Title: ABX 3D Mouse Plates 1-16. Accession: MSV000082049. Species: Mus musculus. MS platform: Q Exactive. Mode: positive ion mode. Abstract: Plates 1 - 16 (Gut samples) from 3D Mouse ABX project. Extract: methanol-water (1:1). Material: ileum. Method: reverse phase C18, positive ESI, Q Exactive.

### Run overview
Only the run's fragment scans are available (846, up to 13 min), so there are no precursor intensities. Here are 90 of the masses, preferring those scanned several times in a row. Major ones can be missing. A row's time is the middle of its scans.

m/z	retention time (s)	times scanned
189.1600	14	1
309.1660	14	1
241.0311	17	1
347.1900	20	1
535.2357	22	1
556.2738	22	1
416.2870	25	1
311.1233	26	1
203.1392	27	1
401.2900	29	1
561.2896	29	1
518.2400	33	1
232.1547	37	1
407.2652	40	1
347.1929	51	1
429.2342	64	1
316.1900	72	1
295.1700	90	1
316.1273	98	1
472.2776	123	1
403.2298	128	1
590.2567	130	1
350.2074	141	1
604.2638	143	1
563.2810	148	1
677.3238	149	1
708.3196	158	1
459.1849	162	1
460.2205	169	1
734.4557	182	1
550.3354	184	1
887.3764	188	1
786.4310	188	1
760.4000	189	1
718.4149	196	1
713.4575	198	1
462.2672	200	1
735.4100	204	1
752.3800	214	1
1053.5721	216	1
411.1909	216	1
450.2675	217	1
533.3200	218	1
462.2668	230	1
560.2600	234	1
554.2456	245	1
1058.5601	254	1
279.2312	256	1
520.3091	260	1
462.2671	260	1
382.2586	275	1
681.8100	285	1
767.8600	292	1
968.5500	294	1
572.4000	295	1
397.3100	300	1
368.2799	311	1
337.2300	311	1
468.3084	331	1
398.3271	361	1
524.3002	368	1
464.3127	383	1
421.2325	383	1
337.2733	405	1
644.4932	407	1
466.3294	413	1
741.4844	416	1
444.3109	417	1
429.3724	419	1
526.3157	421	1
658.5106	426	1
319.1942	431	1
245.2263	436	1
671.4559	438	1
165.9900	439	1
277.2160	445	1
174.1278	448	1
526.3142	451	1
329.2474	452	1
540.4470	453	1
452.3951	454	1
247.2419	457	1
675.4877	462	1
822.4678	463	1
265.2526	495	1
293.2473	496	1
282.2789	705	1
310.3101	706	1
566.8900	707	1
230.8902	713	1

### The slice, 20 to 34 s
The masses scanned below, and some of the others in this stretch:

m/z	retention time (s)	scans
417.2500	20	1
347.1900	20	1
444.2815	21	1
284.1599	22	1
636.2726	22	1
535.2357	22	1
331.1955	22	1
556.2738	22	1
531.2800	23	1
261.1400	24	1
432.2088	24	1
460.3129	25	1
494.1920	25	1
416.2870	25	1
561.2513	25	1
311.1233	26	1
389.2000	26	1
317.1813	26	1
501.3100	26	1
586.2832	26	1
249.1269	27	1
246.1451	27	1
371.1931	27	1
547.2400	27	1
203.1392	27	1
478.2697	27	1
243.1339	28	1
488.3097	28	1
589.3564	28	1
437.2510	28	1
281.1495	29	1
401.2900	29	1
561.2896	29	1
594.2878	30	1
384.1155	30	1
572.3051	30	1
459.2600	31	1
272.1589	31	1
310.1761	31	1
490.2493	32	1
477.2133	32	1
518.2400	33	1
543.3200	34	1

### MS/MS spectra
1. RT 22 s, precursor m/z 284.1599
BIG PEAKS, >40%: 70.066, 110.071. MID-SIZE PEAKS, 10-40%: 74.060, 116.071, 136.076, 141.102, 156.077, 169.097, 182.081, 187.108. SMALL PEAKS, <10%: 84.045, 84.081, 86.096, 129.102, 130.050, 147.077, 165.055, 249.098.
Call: Fragment formulas: 110.071 C5H8N3+, 70.066 C4H8N+. [M+H]+ of C13H21N3O4; a weak lead is Pro-Ala-Pro, CC(NC(=O)C1CCCN1)C(=O)N1CCCC1C(=O)O or something close to it. Estimated probability 0.65. Likely class: Polypeptides.

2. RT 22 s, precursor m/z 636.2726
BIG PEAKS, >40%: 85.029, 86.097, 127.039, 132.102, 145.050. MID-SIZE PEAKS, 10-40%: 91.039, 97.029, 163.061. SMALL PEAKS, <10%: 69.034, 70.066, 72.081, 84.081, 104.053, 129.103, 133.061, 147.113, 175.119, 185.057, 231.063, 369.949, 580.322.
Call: Fragments with one fitting formula: 145.050 C6H9O4+, 132.102 C6H14NO2+, 127.039 C6H7O3+, 86.097 C5H12N+, 85.029 C4H5O2+. No confident formula. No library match.

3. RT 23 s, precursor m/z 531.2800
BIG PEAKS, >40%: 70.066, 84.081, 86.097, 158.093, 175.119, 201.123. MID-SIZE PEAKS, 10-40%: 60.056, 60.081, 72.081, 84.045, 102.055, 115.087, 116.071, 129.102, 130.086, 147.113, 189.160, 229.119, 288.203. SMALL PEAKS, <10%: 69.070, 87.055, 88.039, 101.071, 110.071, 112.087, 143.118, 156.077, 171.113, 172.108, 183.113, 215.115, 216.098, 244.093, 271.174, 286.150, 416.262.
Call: Fragments with one fitting formula: 158.093 C6H12N3O2+, 130.086 C6H12NO2+, 86.097 C5H12N+, 84.081 C5H10N+, 70.066 C4H8N+. No confident formula. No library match.

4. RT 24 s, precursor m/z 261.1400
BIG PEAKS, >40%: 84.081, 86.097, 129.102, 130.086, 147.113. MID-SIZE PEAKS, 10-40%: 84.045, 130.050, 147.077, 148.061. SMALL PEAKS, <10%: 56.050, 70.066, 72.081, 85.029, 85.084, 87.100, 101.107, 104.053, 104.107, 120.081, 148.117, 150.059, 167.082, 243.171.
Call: Fragments with one fitting formula: 147.113 C6H15N2O2+, 130.086 C6H12NO2+, 86.097 C5H12N+, 84.081 C5H10N+, 84.045 C4H6NO+. No confident formula. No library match.

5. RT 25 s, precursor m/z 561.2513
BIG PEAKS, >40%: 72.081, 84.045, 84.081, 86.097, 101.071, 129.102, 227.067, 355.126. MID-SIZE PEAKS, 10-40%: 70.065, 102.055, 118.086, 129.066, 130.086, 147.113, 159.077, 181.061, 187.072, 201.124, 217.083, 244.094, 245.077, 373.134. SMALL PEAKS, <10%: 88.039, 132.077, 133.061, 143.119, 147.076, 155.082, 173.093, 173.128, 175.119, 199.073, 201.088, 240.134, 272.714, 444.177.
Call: Likely formula C22H36N6O11 ([M+H]+, ion C22H37N6O11+). Estimated probability 0.91. Likely class: Carboxylic acids and derivatives. This scan alone may not settle the call.
Candidates for C22H36N6O11 [M+H]+, with the chance of each: CC(NC(=O)C(CCC(N)=O)NC(=O)C(CC(=O)O)NC(=O)C(N)CCC(=O)O)C(=O)NC(C(=O)O)C(C)C (in silico) (0.17) | something else (0.83)

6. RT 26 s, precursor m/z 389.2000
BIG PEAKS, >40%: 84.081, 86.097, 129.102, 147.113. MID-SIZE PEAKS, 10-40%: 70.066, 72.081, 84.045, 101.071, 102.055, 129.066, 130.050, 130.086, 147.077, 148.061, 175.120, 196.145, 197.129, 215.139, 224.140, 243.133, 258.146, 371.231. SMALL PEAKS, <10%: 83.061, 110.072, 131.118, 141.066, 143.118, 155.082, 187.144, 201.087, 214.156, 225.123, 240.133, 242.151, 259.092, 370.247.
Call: Fragments with one fitting formula: 147.113 C6H15N2O2+, 130.086 C6H12NO2+, 86.097 C5H12N+, 84.081 C5H10N+, 84.045 C4H6NO+. No confident formula. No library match.

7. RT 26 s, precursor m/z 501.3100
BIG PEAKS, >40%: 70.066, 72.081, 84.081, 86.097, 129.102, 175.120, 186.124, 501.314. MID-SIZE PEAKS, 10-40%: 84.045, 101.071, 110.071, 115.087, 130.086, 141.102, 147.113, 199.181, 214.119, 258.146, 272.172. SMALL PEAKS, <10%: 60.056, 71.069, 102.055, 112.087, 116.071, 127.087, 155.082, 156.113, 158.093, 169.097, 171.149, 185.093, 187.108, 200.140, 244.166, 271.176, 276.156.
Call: Fragments with one fitting formula: 110.071 C5H8N3+, 86.097 C5H12N+, 84.081 C5H10N+, 72.081 C4H10N+, 70.066 C4H8N+. No confident formula. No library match.

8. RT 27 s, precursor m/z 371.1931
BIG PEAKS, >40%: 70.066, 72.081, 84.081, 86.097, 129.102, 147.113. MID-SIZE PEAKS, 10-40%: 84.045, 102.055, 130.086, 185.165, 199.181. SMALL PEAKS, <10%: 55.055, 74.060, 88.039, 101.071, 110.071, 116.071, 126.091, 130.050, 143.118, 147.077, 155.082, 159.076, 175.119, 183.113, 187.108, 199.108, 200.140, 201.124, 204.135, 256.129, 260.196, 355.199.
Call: Ion formula probably C16H27N4O6+. This ion alone may not settle the call. Estimated probability 0.90.

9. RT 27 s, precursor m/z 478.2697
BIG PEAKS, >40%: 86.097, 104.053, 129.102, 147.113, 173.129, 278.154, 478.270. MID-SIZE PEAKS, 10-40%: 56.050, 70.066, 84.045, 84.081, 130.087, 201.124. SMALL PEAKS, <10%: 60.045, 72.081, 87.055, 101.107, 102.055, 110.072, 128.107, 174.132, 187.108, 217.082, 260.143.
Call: Peaks explained: 278.154 C11H24N3O3S+, 173.129 C8H17N2O2+, 147.113 C6H15N2O2+, 104.053 C4H10NS+. Likely formula C20H39N5O6S ([M+H]+, ion C20H40N5O6S+). Estimated probability 0.85. Likely class: Polypeptides.
Candidates for C20H39N5O6S [M+H]+, with the chance of each: CCC(C)C(NC(=O)C(N)CO)C(=O)NC(CCSC)C(=O)NC(CCCCN)C(=O)O (in silico) (0.06) | CSCCC(NC(=O)C(CC(C)C)NC(=O)C(N)CO)C(=O)NC(CCCCN)C(=O)O (in silico) (0.04) | something else (0.90)

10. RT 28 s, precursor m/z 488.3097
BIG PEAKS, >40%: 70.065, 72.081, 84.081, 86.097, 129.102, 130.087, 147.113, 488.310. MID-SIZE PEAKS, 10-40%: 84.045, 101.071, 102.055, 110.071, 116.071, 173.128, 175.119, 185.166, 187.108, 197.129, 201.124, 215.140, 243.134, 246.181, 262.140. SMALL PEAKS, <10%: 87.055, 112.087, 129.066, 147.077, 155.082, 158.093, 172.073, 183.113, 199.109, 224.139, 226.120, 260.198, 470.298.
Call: Fragments: 147.113 C6H15N2O2+, 86.097 C5H12N+, 72.081 C4H10N+, 70.065 C4H8N+. Likely formula C22H41N5O7 ([M+H]+, ion C22H42N5O7+). Estimated probability 0.89. Likely class: Polypeptides.
Candidates for C22H41N5O7 [M+H]+, with the chance of each: CC(C)CC(NC(=O)C(N)CCC(=O)O)C(=O)NC(C(=O)NC(CCCCN)C(=O)O)C(C)C (in silico) (0.05) | CCC(C)C(NC(=O)C(N)CCC(=O)O)C(=O)NC(C(=O)NC(CCCCN)C(=O)O)C(C)C (in silico) (0.03) | CC(C)CC(N)C(=O)NC(CCC(=O)O)C(=O)NC(C(=O)NC(CCCCN)C(=O)O)C(C)C (in silico) (0.03) | something else (0.89)

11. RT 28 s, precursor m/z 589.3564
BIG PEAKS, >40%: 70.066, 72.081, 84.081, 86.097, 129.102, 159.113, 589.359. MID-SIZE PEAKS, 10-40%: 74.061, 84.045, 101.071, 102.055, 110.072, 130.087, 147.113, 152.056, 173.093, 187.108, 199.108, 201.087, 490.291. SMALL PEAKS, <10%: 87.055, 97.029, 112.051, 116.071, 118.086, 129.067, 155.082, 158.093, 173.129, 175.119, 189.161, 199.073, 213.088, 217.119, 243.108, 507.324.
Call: Ion formula probably C26H49N6O9+. This ion alone may not settle the call. Estimated probability 0.64.

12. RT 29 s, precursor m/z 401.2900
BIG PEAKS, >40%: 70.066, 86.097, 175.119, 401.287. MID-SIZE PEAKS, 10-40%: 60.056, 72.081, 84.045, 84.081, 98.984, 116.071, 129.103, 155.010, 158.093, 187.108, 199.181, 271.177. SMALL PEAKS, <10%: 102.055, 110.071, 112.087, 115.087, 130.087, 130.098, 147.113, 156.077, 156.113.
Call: Fragments with one fitting formula: 158.093 C6H12N3O2+, 86.097 C5H12N+, 84.081 C5H10N+, 72.081 C4H10N+, 70.066 C4H8N+. Ranked ion formulas (unconfirmed): C23H37N4O2+ 0.40. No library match.

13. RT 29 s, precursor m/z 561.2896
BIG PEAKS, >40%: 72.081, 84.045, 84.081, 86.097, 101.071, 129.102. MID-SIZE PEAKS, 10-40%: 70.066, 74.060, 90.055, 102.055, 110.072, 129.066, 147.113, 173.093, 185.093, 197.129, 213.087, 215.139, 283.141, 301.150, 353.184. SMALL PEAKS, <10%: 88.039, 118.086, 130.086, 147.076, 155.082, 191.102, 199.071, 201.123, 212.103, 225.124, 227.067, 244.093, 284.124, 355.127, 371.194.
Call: Fragment formulas: 101.071 C4H9N2O+, 86.097 C5H12N+, 84.081 C5H10N+, 84.045 C4H6NO+. Likely formula C23H40N6O10 ([M+H]+, ion C23H41N6O10+). Estimated probability 0.88.

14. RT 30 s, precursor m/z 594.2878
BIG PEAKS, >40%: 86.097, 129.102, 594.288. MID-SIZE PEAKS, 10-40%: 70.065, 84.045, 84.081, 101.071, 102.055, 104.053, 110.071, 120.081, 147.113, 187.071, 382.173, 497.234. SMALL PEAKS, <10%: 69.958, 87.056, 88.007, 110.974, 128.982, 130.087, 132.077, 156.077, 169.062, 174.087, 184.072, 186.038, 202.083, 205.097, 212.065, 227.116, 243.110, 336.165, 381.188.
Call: Ion formula probably C24H41N7NaO9+. This ion alone may not settle the call. Estimated probability 0.55.

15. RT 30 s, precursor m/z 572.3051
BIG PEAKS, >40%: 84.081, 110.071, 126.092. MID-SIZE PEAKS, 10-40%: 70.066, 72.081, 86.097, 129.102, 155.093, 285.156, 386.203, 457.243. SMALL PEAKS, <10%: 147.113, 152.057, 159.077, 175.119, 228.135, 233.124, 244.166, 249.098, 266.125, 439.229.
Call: Likely formula C24H41N7O9 ([M+H]+, ion C24H42N7O9+). Estimated probability 0.84. Likely class: Polypeptides. This scan alone may not settle the call.
Candidates for C24H41N7O9 [M+H]+, with the chance of each: CC(C)CC(N)C(=O)NC(CCC(N)=O)C(=O)NC(CCC(N)=O)C(=O)N1CCCC1C(=O)NC(CO)C(=O)O (in silico) (0.15) | something else (0.85)

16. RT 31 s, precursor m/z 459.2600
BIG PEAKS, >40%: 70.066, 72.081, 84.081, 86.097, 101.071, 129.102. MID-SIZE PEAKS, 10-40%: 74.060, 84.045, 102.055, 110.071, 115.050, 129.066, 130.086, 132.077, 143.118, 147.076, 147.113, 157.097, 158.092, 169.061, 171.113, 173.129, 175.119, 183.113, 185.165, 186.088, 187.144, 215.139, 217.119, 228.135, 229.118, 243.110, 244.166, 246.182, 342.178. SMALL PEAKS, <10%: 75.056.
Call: Ion formula probably C24H35N4O5+. This spectrum alone may not be enough to confirm it. Estimated probability 0.73.
Candidates for C24H34N4O5 [M+H]+, with the chance of each: CC(C)C(N)C(=O)N1CCCC1C(=O)N1CCCC1C(=O)NC(Cc1ccccc1)C(=O)O (in silico) (0.14) | something else (0.86)

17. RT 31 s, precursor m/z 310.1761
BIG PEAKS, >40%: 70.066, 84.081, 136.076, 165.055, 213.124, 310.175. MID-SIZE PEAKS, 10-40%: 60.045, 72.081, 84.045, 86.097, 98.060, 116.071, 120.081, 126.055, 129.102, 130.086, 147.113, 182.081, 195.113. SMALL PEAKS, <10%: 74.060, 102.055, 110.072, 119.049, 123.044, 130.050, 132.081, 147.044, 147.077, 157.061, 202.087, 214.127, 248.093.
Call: Likely Pro-Pro-Pro, O=C(O)C1CCCN1C(=O)C1CCCN1C(=O)C1CCCN1 or a close isomer (C15H23N3O4, [M+H]+). Estimated probability 0.70. Likely class: Polypeptides.

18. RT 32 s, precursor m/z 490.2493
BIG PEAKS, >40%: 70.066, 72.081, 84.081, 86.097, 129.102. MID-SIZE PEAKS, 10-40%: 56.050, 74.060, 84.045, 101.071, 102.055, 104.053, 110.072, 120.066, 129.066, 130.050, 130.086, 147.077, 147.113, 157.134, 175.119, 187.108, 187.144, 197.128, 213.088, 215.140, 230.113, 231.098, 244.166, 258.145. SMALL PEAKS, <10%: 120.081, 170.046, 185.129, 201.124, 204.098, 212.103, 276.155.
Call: Ion formula probably C20H36N5O9+. This scan alone may not settle the call. Estimated probability 0.65.

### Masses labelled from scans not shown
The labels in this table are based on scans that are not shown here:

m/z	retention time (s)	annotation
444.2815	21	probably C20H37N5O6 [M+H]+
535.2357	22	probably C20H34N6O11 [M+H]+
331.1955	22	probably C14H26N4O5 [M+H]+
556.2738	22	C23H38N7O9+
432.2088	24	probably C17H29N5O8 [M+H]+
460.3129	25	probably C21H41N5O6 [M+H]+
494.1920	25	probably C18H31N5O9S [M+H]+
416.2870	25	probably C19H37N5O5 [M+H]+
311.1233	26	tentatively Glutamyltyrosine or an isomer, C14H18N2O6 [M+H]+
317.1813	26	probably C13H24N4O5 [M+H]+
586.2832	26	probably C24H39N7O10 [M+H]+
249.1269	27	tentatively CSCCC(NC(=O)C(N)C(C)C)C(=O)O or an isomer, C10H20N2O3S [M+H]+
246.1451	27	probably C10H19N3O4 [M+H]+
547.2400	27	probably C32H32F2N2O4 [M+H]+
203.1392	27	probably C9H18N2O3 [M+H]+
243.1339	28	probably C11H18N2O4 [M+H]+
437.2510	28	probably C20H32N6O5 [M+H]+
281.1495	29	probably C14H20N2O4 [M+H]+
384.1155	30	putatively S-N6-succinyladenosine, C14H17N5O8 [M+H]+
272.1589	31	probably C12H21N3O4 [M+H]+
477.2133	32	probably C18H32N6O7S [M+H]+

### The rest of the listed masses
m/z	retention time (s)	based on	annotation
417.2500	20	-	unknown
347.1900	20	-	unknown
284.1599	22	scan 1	tentatively Pro-Ala-Pro or an isomer, C13H21N3O4 [M+H]+
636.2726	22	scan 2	unknown
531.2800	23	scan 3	unknown
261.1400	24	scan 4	unknown
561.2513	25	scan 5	probably C22H36N6O11 [M+H]+
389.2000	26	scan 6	unknown
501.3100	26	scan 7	unknown
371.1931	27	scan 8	tentatively C16H27N4O6+
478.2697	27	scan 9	probably C20H39N5O6S [M+H]+
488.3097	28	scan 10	probably C22H41N5O7 [M+H]+
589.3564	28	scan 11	tentatively C26H49N6O9+
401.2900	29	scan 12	unknown
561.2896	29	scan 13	probably C23H40N6O10 [M+H]+
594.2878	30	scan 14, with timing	probably [M+Na]+ of the molecule that gives 572.3051 (C24H41N7O9)
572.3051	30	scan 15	probably C24H41N7O9 [M+H]+
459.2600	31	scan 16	tentatively C24H35N4O5+
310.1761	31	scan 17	likely Pro-Pro-Pro or an isomer, C15H23N3O4 [M+H]+
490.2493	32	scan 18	tentatively C20H36N5O9+
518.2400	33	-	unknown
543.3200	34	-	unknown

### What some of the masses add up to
- At 30 s, 2 masses probably come from one molecule, C24H41N7O9: 572.3051 [M+H]+ and 594.2878 [M+Na]+.